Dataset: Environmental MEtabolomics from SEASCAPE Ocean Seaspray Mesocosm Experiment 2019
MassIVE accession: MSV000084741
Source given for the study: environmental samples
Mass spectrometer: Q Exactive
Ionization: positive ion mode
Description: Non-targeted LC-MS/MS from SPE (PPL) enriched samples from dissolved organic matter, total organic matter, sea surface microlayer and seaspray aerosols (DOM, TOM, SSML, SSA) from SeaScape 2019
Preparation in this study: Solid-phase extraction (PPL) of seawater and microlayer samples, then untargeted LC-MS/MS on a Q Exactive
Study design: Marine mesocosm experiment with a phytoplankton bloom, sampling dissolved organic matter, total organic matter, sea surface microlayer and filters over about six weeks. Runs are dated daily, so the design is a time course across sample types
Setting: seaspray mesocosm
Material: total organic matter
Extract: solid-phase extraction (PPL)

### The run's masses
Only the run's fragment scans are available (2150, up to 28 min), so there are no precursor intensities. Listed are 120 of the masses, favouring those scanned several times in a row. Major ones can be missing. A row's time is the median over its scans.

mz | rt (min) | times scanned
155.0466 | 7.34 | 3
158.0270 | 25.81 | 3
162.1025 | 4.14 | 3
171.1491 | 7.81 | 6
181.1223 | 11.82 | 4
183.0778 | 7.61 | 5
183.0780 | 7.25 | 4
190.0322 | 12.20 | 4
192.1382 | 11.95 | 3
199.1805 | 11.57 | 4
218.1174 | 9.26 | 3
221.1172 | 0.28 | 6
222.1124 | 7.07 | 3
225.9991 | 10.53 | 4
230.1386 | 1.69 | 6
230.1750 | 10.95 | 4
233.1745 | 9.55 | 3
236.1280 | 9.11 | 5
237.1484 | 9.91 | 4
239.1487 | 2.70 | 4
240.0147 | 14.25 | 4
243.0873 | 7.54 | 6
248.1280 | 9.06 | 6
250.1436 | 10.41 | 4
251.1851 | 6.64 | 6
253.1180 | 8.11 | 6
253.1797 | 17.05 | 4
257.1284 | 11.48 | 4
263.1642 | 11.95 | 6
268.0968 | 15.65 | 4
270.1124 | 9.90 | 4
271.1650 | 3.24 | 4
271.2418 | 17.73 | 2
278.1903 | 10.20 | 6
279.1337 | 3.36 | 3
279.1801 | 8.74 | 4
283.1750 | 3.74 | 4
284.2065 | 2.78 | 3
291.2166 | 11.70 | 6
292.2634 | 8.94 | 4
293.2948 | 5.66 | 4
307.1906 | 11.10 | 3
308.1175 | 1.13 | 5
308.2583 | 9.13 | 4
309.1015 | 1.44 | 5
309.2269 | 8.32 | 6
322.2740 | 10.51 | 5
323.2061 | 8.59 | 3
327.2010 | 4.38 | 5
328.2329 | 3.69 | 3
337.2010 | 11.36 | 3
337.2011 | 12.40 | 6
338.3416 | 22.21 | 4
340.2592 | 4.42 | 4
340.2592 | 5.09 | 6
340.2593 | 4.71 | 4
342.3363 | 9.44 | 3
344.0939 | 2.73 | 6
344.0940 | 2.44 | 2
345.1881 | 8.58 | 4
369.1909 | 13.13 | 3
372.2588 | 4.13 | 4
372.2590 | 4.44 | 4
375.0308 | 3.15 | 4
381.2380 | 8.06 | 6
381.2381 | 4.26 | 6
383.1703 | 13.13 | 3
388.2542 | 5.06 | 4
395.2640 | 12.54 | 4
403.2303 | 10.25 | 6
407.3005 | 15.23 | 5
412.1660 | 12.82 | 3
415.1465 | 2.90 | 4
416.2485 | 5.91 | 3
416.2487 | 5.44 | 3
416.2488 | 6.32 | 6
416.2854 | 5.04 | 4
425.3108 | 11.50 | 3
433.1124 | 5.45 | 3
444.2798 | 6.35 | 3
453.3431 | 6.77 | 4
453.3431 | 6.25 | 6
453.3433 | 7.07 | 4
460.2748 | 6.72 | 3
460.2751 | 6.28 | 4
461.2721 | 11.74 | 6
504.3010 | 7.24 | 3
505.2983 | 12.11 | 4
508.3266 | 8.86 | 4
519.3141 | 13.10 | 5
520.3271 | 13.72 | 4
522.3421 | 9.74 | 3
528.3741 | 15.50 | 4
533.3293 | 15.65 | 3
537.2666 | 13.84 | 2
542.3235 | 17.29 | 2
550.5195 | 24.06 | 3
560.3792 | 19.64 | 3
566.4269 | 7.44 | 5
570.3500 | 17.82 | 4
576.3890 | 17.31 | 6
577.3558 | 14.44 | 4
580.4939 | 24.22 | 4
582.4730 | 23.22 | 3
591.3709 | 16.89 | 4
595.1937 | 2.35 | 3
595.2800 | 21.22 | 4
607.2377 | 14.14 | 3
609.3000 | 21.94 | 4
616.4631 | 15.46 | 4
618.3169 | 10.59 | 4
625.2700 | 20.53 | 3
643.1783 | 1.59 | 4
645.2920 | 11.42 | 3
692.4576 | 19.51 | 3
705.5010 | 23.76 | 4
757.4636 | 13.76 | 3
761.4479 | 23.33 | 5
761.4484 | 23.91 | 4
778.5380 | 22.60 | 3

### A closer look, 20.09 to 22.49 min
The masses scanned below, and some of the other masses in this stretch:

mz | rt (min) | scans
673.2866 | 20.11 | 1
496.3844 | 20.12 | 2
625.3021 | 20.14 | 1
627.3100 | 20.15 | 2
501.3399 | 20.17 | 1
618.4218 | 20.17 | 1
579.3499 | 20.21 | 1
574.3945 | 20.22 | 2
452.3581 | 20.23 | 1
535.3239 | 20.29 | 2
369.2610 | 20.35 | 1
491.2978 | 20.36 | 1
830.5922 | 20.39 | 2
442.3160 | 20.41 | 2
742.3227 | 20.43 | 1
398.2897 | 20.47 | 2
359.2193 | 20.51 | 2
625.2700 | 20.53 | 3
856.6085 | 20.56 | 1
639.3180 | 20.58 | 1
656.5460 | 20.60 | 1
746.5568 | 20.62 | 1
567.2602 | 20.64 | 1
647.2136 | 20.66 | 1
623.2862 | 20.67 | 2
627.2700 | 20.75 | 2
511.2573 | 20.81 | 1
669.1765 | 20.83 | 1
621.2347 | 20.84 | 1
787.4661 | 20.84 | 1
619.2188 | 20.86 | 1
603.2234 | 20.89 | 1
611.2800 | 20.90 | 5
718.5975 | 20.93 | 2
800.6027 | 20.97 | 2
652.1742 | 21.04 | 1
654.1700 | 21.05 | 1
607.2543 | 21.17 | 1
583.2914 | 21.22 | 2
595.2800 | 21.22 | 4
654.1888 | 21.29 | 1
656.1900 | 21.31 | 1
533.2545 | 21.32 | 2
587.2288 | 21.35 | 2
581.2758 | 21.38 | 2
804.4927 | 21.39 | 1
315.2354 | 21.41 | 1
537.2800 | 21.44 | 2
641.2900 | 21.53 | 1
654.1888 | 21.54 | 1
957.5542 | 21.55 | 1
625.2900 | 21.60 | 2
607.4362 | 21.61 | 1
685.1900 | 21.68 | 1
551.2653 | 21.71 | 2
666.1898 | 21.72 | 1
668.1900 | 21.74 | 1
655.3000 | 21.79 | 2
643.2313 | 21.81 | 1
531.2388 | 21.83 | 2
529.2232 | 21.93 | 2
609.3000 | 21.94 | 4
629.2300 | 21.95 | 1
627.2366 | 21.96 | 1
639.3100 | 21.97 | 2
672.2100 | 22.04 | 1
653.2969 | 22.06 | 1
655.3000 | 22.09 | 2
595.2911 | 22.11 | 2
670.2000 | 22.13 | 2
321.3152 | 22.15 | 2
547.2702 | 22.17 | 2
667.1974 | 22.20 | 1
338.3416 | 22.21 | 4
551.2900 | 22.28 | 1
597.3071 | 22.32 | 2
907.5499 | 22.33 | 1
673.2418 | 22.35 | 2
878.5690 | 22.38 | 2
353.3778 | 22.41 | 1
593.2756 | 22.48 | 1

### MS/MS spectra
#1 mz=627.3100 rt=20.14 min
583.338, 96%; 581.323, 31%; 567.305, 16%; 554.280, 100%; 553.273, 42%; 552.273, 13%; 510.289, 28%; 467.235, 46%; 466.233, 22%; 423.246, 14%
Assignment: Tentative composition C36H41N4O6+. The selected precursor is its M+2 isotope peak.

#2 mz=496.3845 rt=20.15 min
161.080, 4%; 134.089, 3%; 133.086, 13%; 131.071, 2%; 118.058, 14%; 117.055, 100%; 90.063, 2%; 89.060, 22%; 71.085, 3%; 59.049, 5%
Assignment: [M+NH4]+ of C25H50O8; probably CCCCCCCCCCCCOCCOCCOCCOCCOCCOCC(=O)OC or a near isomer.
Annotated peaks: 133.086 = C6H13O3+; 117.055 = C5H9O3+; 89.060 = C4H9O2+; 59.049 = C3H7O+

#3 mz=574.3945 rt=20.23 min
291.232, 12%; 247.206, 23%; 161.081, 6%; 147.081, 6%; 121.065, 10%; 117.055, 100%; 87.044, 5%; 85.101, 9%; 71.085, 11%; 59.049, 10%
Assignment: [M+NH4]+ of C30H52O9; a weak lead is CCCCCCCCCc1ccc(OCCOCCOCCOCCOCCOCCOCC(=O)OC)cc1 or something close to it. Class: Phenol ethers.
Candidates for C30H52O9 [M+NH4]+, with the chance of each: CCCCCCCCCc1ccc(OCCOCCOCCOCCOCCOCCOCC(=O)OC)cc1 (0.41); CCCCCCCCCc1ccc(OCCOCCOCCOCCOCCOCCOCCC(=O)O)cc1 (0.19); other (0.40)
Annotated peaks: 291.232 = C19H31O2+; 247.206 = C17H27O+; 161.081 = C7H13O4+; 147.081 = C10H11O+; 121.065 = C8H9O+; 117.055 = C5H9O3+; 87.044 = C4H7O2+; 85.101 = C6H13+; 71.085 = C5H11+; 59.049 = C3H7O+

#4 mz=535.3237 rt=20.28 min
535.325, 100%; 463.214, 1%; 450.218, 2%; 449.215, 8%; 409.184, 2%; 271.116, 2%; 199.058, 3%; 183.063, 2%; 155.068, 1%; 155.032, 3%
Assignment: Likely formula C28H48O8 ([M+Na]+, ion C28H48NaO8+).
Annotated peaks: 535.325 = precursor; 449.215 = C22H34NaO8+ (C6H14 lost); 409.184 = C19H30NaO8+; 271.116 = C11H20NaO6+; 199.058 = C7H12NaO5+; 183.063 = C7H12NaO4+; 155.068 = C6H12NaO3+; 155.032 = C5H8NaO4+

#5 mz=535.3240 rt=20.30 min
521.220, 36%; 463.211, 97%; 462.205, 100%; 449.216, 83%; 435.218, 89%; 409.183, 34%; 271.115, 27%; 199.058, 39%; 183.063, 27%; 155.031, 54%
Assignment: The ion is C28H48NaO8+. Another ion of the same compound would help confirm this.

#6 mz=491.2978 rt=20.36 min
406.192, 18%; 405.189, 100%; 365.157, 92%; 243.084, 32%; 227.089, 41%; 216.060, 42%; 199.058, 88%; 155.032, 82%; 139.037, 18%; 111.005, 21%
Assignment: Tentative composition C26H44NaO7+.
Annotated peaks: 405.189 = C20H30NaO7+ (C6H14 lost); 365.157 = C17H26NaO7+; 243.084 = C9H16NaO6+; 227.089 = C9H16NaO5+; 199.058 = C7H12NaO5+; 155.032 = C5H8NaO4+; 139.037 = C5H8NaO3+; 111.005 = C3H4NaO3+

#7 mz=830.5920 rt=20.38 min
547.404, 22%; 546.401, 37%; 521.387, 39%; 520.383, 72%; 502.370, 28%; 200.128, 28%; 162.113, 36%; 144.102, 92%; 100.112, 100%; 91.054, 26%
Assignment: Lipid: DGTS 42:11 (C52H79NO7, [M+H]+). Only the total of carbons and double bonds is known.
Annotated peaks: 521.387 = C34H51NO3+•; 200.128 = C10H18NO3+; 162.113 = C7H16NO3+; 144.102 = C7H14NO2+; 100.112 = C6H14N+; 91.054 = C7H7+

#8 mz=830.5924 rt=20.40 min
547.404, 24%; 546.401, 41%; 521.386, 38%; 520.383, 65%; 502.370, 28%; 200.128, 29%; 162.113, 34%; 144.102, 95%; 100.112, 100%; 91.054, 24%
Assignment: Lipid: DGTS 42:11 (C52H79NO7, [M+H]+). Only the total of carbons and double bonds is known.
Annotated peaks: 547.404 = C36H53NO3+•; 521.386 = C34H51NO3+•; 200.128 = C10H18NO3+; 162.113 = C7H16NO3+; 144.102 = C7H14NO2+; 100.112 = C6H14N+; 91.054 = C7H7+

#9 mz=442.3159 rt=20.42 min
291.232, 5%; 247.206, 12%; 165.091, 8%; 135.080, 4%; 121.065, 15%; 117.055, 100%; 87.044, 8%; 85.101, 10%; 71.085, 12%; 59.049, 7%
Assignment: [M+NH4]+ of C24H40O6; a weak lead is CCCCCCCCCc1ccc(OCCOCCOCCOCC(=O)OC)cc1 or something close to it. Class: Phenol ethers.
Candidates for C24H40O6 [M+NH4]+, with the chance of each: CCCCCCCCCc1ccc(OCCOCCOCCOCC(=O)OC)cc1 (0.43); CCCCCCC(C)(C)c1ccc(OCCOCCOCCOCC(=O)OC)cc1 (in silico) (0.04); other (0.53)
Annotated peaks: 291.232 = C19H31O2+; 247.206 = C17H27O+; 165.091 = C10H13O2+; 135.080 = C9H11O+; 121.065 = C8H9O+; 117.055 = C5H9O3+; 87.044 = C4H7O2+; 85.101 = C6H13+; 71.085 = C5H11+; 59.049 = C3H7O+

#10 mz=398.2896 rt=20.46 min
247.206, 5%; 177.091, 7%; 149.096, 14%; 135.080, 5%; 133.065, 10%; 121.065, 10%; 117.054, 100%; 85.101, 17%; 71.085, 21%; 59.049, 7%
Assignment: [M+NH4]+ of C22H36O5; a weak lead is methyl 2-[2-[2-(4-nonylphenoxy)ethoxy]ethoxy]acetate, CCCCCCCCCc1ccc(OCCOCCOCC(=O)OC)cc1 or something close to it.
Annotated peaks: 247.206 = C17H27O+; 177.091 = C11H13O2+; 149.096 = C10H13O+; 135.080 = C9H11O+; 133.065 = C9H9O+; 121.065 = C8H9O+; 117.054 = C5H9O3+; 85.101 = C6H13+; 71.085 = C5H11+; 59.049 = C3H7O+

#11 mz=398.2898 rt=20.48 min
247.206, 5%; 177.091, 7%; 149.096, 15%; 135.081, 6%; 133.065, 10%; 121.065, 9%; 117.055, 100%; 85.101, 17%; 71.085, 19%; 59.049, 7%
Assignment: Likely formula C22H36O5 ([M+NH4]+, ion C22H40NO5+).
Annotated peaks: 247.206 = C17H27O+; 177.091 = C11H13O2+; 149.096 = C10H13O+; 135.081 = C9H11O+; 133.065 = C9H9O+; 121.065 = C8H9O+; 117.055 = C5H9O3+; 85.101 = C6H13+; 71.085 = C5H11+; 59.049 = C3H7O+

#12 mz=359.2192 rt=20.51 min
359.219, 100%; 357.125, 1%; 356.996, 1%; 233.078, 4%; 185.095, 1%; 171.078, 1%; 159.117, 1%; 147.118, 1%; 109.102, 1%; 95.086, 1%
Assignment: The ion is C20H32NaO4+.
Annotated peaks: 359.219 = precursor; 233.078 = C11H14NaO4+; 171.078 = C10H12NaO+; 159.117 = C12H15+; 147.118 = C11H15+; 109.102 = C8H13+; 95.086 = C7H11+

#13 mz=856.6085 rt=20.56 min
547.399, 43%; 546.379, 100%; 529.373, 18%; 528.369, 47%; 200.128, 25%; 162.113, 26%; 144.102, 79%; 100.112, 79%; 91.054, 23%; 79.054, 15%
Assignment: DGTS or DGTA betaine lipid; DGTS 44:12; C54H81NO7; [M+H]+.
Annotated peaks: 547.399 = C33H55O6+; 546.379 = C32H52NO6+; 528.369 = C32H50NO5+; 200.128 = C10H18NO3+; 162.113 = C7H16NO3+; 144.102 = C7H14NO2+; 100.112 = C6H14N+; 91.054 = C7H7+; 79.054 = C6H7+

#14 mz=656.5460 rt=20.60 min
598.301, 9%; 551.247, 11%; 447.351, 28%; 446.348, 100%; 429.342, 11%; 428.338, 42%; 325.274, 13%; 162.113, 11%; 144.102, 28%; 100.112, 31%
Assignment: Likely formula C38H73NO7 ([M+H]+, ion C38H74NO7+).
Candidates for C38H73NO7 [M+H]+, with the chance of each: CCCCCCCCCCCCCC(=O)OCC(COCC(C[N+](C)(C)C)C(=O)[O-])OC(=O)CCCCCCCCCCCCC (0.16); other (0.84)
Annotated peaks: 446.348 = C24H48NO6+; 428.338 = C24H46NO5+; 325.274 = C20H37O3+; 162.113 = C7H16NO3+; 144.102 = C7H14NO2+; 100.112 = C6H14N+

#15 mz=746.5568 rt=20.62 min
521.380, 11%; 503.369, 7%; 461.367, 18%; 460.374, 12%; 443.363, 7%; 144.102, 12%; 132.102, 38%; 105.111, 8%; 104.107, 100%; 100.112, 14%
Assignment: Likely formula C44H75NO8 ([M+H]+, ion C44H76NO8+).
Annotated peaks: 144.102 = C7H14NO2+; 132.102 = C6H14NO2+; 104.107 = C5H14NO+; 100.112 = C6H14N+

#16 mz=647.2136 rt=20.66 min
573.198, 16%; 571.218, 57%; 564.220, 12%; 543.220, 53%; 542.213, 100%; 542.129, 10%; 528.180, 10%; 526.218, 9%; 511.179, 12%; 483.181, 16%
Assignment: Tentative composition C36H31N4O8+. A better scan would help confirm this.

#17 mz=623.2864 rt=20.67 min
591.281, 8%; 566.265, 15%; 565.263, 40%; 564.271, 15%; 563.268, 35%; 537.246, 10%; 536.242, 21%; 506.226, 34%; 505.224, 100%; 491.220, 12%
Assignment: Tentative composition C36H39N4O6+. A better scan would help confirm this.
Candidates for C36H38N4O6 [M+H]+, with the chance of each: C=Cc1c2[nH]c(c1C)C=C1NC(=C3c4[nH]c(c(C)c4C(=O)C3C(=O)OC)C=c3[nH]c(c(C=O)c3CC)=C2)C(CCC(=O)OC)C1C (0.10); CC1=C(CCC(=O)O)c2cc3nc(cc4[nH]c(cc5[nH]c(cc1n2)c(C)c5C(C)C=O)c(C)c4C(C)C=O)C(C)=C3CCC(=O)O (0.04); other (0.86)
Annotated peaks: 505.224 = C31H29N4O3+; 491.220 = C33H31O4+

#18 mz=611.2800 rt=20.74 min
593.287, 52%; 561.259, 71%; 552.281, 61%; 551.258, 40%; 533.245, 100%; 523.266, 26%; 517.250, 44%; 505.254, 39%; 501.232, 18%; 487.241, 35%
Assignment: Mass differences fit C2H4O2 to 551.258. Formula: undetermined. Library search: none.

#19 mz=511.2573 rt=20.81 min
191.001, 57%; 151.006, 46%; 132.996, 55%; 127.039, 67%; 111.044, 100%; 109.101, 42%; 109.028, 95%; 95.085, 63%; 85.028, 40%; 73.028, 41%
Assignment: A weak lead: SQMG 14:0, C23H44O11S, [M+H-H2O]+.
Annotated peaks: 191.001 = C6H7O5S+; 151.006 = C4H7O4S+; 132.996 = C4H5O3S+; 127.039 = C6H7O3+; 111.044 = C6H7O2+; 109.101 = C8H13+; 109.028 = C6H5O2+; 95.085 = C7H11+; 85.028 = C4H5O2+; 73.028 = C3H5O2+

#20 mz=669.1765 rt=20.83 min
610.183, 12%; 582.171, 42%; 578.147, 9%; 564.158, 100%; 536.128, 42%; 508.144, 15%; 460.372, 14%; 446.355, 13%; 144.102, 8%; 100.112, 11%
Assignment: Small ions: 144.102 C7H14NO2+, 100.112 C6H14N+. Formula: undetermined. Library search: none.

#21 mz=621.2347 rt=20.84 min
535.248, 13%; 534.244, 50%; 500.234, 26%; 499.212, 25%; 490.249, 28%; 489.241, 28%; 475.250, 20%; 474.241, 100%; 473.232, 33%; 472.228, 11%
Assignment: Ranked ion formulas (unconfirmed): C30H36F3N4O5S+, score 0.12. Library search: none.

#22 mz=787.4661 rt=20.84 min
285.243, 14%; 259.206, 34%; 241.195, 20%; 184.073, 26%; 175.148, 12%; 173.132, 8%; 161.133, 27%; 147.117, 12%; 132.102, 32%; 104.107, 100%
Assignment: Small ions: 173.132 C13H17+, 161.133 C12H17+, 147.117 C11H15+, 132.102 C6H14NO2+, 104.107 C5H14NO+. Possible markers: 104.107 (choline). Formula: undetermined. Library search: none.

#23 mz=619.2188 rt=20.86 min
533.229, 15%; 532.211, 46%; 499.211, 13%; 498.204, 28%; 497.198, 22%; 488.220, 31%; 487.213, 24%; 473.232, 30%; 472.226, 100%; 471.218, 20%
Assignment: Ranked ion formulas (unconfirmed): C35H31N4O7+, score 0.08. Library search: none.

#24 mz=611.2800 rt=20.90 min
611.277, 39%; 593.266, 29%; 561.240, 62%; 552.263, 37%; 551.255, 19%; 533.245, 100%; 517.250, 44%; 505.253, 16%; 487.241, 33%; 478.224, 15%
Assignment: Ranked ion formulas (unconfirmed): C33H43N2O7S+, score 0.10. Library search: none.

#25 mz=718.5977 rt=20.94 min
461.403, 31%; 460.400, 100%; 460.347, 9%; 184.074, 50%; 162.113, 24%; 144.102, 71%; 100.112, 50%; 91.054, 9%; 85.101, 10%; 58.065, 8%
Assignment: Ranked ion formulas (unconfirmed): C44H80NO6+, score 0.87. Assuming C44H80NO6+: assigned product ions: 460.400 C26H54NO5+, 162.113 C7H16NO3+, 91.054 C7H7+, 85.101 C6H13+. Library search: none.

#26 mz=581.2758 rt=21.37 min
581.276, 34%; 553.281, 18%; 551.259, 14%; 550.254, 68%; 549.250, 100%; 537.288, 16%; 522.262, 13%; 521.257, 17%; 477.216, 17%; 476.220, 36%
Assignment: Likely formula C34H36N4O5 ([M+H]+, ion C34H37N4O5+).
Annotated peaks: 581.276 = precursor; 553.281 = C33H37N4O4+ (CO lost); 549.250 = C33H33N4O4+ (CH4O lost); 522.262 = C32H34N4O3+•; 477.216 = C31H29N2O3+; 476.220 = C30H28N4O2+•

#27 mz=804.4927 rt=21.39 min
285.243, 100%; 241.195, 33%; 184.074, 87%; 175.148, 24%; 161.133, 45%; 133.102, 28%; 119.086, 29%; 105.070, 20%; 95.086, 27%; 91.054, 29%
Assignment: Small ions: 161.133 C12H17+, 119.086 C9H11+, 105.070 C8H9+, 95.086 C7H11+, 91.054 C7H7+. Possible markers: 91.054 (benzyl or tropylium). Formula: undetermined. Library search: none.

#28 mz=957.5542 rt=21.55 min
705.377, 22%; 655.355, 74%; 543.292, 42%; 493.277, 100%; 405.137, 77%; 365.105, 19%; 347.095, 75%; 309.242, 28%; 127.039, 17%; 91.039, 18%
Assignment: Small ions: 127.039 C6H7O3+, 91.039 C3H7O3+. Formula: undetermined. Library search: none.

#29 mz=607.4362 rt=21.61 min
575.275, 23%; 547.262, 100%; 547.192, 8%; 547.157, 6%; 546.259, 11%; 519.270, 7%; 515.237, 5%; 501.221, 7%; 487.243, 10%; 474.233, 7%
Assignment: The ion is C39H59O5+. A better scan would help confirm this. Much of the strong signal is not assigned to this ion.

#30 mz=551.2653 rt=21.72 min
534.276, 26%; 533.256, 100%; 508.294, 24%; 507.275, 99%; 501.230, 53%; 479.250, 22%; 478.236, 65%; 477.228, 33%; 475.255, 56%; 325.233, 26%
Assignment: Tentative composition C33H35N4O4+.
Annotated peaks: 533.256 = C33H33N4O3+ (H2O lost); 507.275 = C32H35N4O2+ (CO2 lost); 501.230 = C32H29N4O2+; 477.228 = C30H29N4O2+ (C3H6O2 lost)

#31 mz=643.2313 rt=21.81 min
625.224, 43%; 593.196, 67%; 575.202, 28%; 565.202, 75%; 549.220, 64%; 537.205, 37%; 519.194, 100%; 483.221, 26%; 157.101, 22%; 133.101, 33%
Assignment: Small ions: 157.101 C12H13+, 133.101 C10H13+. Formula: undetermined. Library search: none.

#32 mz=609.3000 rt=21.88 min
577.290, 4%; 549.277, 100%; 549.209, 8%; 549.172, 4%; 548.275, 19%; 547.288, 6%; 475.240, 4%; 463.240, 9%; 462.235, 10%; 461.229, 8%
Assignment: Formula: undetermined. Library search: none.

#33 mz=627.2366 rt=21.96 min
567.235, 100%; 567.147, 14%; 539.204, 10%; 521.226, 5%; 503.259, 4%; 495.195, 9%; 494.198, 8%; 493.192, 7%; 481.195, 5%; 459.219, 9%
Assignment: Ranked ion formulas (unconfirmed): C32H39N2O9S+, score 0.24. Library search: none.

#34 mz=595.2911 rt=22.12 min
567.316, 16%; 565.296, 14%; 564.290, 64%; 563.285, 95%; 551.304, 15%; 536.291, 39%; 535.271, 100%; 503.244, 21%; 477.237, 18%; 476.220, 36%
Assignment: Tentative composition C35H39N4O5+.
Annotated peaks: 536.291 = C34H38N3O3+ (CHNO2 lost); 535.271 = C33H35N4O3+ (C2H4O2 lost); 503.244 = C32H31N4O2+ (C3H8O3 lost); 477.237 = C28H33N2O5+; 476.220 = C30H28N4O2+•

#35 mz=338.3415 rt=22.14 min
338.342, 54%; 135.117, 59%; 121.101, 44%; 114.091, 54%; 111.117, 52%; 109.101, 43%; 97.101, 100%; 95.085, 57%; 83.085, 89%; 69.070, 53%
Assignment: C22H43NO, seen as [M+H]+: FA 22:1 amide. Double-bond position and branching are not determined.
Annotated peaks: 338.342 = precursor; 135.117 = C10H15+; 121.101 = C9H13+; 114.091 = C6H12NO+; 111.117 = C8H15+; 109.101 = C8H13+; 97.101 = C7H13+; 95.085 = C7H11+; 83.085 = C6H11+; 69.070 = C5H9+

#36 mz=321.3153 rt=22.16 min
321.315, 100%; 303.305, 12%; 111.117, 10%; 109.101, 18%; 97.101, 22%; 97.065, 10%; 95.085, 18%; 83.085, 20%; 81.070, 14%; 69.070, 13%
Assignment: Appears at about the same time as scan 35, and the two masses fit one molecule, C22H43NO, as [M+H]+ there and [M+H-NH3]+ here. The ion is then C22H41O+.
Annotated peaks: 321.315 = precursor; 303.305 = C22H39+ (H2O lost); 111.117 = C8H15+; 109.101 = C8H13+; 97.101 = C7H13+; 97.065 = C6H9O+; 95.085 = C7H11+; 83.085 = C6H11+; 81.070 = C6H9+; 69.070 = C5H9+

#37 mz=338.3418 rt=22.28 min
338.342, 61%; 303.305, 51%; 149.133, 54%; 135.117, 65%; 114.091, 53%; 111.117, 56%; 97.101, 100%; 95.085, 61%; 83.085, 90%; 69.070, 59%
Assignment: [M+H]+ of FA 22:1 amide, C22H43NO; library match, given at the level the spectrum supports. The chain is known only by its carbons and double bonds.
Annotated peaks: 338.342 = precursor; 303.305 = C22H39+ (H2O + NH3 lost); 149.133 = C11H17+; 135.117 = C10H15+; 114.091 = C6H12NO+; 111.117 = C8H15+; 97.101 = C7H13+; 95.085 = C7H11+; 83.085 = C6H11+; 69.070 = C5H9+

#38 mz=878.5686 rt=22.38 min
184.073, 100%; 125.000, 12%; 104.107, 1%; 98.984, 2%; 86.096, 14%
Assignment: [M+H]+ of PC 44:12, C52H80NO8P (rule-based lipid annotation). Sum composition; the individual chains are not resolved.
Annotated peaks: 184.073 = C5H15NO4P+; 125.000 = C2H6O4P+; 86.096 = C5H12N+

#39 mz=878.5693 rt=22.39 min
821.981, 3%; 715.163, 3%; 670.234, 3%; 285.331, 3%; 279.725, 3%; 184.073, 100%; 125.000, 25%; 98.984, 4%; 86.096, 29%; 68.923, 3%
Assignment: Level 3: PC 44:12 | C52H80NO8P | [M+H]+. Only the total of carbons and double bonds is known.
Annotated peaks: 184.073 = C5H15NO4P+; 125.000 = C2H6O4P+; 98.984 = H4O4P+; 86.096 = C5H12N+

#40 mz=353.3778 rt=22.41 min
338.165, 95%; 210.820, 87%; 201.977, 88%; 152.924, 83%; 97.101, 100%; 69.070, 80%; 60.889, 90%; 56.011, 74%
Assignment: Tentative composition C24H49O+. A better scan would help confirm this.

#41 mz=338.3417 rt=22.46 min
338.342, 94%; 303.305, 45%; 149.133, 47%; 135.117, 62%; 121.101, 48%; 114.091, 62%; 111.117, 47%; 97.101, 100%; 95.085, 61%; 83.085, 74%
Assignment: C22H43NO, seen as [M+H]+: FA 22:1 amide. The chain is known only by its carbons and double bonds.
Annotated peaks: 338.342 = precursor; 303.305 = C22H39+ (H2O + NH3 lost); 149.133 = C11H17+; 135.117 = C10H15+; 121.101 = C9H13+; 114.091 = C6H12NO+; 111.117 = C8H15+; 97.101 = C7H13+; 95.085 = C7H11+; 83.085 = C6H11+

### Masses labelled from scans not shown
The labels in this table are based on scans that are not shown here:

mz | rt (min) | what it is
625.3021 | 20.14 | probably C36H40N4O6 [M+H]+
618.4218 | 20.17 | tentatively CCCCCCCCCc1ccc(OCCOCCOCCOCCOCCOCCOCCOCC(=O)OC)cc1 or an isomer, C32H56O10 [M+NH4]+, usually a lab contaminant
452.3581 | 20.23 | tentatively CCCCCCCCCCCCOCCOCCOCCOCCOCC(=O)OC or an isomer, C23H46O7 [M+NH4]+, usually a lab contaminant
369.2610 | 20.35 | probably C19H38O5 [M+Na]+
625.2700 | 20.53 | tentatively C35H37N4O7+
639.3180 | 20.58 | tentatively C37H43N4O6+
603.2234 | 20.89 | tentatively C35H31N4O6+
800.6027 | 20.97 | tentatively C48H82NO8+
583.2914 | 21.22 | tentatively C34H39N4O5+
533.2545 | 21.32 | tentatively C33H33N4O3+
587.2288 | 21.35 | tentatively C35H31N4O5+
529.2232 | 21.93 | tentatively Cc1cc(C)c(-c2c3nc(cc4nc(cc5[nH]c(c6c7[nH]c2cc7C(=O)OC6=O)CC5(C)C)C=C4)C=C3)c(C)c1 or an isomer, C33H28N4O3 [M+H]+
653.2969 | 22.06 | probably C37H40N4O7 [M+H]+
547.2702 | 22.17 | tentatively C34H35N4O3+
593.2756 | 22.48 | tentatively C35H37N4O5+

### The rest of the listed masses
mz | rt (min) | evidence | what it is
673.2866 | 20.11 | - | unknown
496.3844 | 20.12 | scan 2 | likely CCCCCCCCCCCCOCCOCCOCCOCCOCCOCC(=O)OC or an isomer, C25H50O8 [M+NH4]+, usually a lab contaminant
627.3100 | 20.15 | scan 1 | perhaps an isotope peak of C36H41N4O6+
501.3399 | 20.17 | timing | probably [M+Na]+ of the molecule that gives 496.3844 (likely CCCCCCCCCCCCOCCOCCOCCOCCOCCOCC(=O)OC or an isomer), usually a lab contaminant
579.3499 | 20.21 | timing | probably [M+Na]+ of the molecule that gives 574.3945 (C30H52O9), usually a lab contaminant
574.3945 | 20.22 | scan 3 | tentatively CCCCCCCCCc1ccc(OCCOCCOCCOCCOCCOCCOCC(=O)OC)cc1 or an isomer, C30H52O9 [M+NH4]+, usually a lab contaminant
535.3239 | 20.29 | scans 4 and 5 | probably C28H48O8 [M+Na]+
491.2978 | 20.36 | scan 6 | tentatively C26H44NaO7+
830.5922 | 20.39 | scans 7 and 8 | DGTS 42:11, C52H79NO7 [M+H]+
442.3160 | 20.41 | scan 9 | tentatively CCCCCCCCCc1ccc(OCCOCCOCCOCC(=O)OC)cc1 or an isomer, C24H40O6 [M+NH4]+, usually a lab contaminant
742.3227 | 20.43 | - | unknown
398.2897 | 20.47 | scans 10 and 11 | tentatively methyl 2-[2-[2-(4-nonylphenoxy)ethoxy]ethoxy]acetate or an isomer, C22H36O5 [M+NH4]+, usually a lab contaminant
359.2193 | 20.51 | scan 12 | C20H32NaO4+
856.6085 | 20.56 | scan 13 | DGTS 44:12, C54H81NO7 [M+H]+
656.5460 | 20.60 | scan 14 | probably C38H73NO7 [M+H]+
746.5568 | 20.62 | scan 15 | probably C44H75NO8 [M+H]+
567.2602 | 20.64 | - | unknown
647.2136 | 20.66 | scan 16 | tentatively C36H31N4O8+
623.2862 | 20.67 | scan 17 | tentatively C36H39N4O6+
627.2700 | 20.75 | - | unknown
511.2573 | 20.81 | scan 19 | tentatively SQMG 14:0, C23H44O11S [M+H-H2O]+
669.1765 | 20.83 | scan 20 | unknown
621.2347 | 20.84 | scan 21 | unknown
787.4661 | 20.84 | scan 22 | unknown
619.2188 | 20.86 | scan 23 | unknown
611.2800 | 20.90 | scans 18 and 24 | unknown
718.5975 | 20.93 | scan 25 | unknown
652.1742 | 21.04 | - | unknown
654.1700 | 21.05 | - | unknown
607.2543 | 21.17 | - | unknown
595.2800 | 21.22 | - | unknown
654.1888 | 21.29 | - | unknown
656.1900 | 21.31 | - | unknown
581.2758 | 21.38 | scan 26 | probably C34H36N4O5 [M+H]+
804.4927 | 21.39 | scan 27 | unknown
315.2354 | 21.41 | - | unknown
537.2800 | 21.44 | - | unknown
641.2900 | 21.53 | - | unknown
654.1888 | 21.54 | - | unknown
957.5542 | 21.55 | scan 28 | unknown
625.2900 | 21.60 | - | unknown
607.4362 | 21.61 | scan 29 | probably C39H59O5+ (the spectrum may be mixed)
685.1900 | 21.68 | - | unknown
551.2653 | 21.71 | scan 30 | tentatively C33H35N4O4+
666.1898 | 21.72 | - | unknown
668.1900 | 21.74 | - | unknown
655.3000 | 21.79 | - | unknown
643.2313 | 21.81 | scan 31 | unknown
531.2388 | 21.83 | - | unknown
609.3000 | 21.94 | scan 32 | unknown
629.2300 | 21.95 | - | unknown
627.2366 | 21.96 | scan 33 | unknown
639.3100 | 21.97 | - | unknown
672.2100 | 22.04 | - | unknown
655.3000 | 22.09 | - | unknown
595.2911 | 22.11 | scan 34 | tentatively C35H39N4O5+
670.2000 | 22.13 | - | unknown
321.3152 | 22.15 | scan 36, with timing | probably [M+H-NH3]+ of the molecule that gives 338.3416 (putatively FA 22:1 amide), usually a lab contaminant
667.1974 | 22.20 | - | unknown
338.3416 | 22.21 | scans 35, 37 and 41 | putatively FA 22:1 amide, C22H43NO [M+H]+, usually a lab contaminant
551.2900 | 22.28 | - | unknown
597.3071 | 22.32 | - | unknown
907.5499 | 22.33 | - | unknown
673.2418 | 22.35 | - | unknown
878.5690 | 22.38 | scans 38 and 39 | PC 44:12, C52H80NO8P [M+H]+
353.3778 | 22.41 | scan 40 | tentatively C24H49O+

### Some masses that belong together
- At 20.12 min, 2 masses probably come from one molecule, likely CCCCCCCCCCCCOCCOCCOCCOCCOCCOCC(=O)OC or an isomer (C25H50O8), usually a lab contaminant: 496.3844 [M+NH4]+ and 501.3399 [M+Na]+.
- At 20.22 min, 2 masses probably come from one molecule, tentatively CCCCCCCCCc1ccc(OCCOCCOCCOCCOCCOCCOCC(=O)OC)cc1 or an isomer (C30H52O9), usually a lab contaminant: 574.3945 [M+NH4]+ and 579.3499 [M+Na]+.
- At 22.21 min, 2 masses probably come from one molecule, putatively FA 22:1 amide (C22H43NO), usually a lab contaminant: 338.3416 [M+H]+ and 321.3152 [M+H-NH3]+.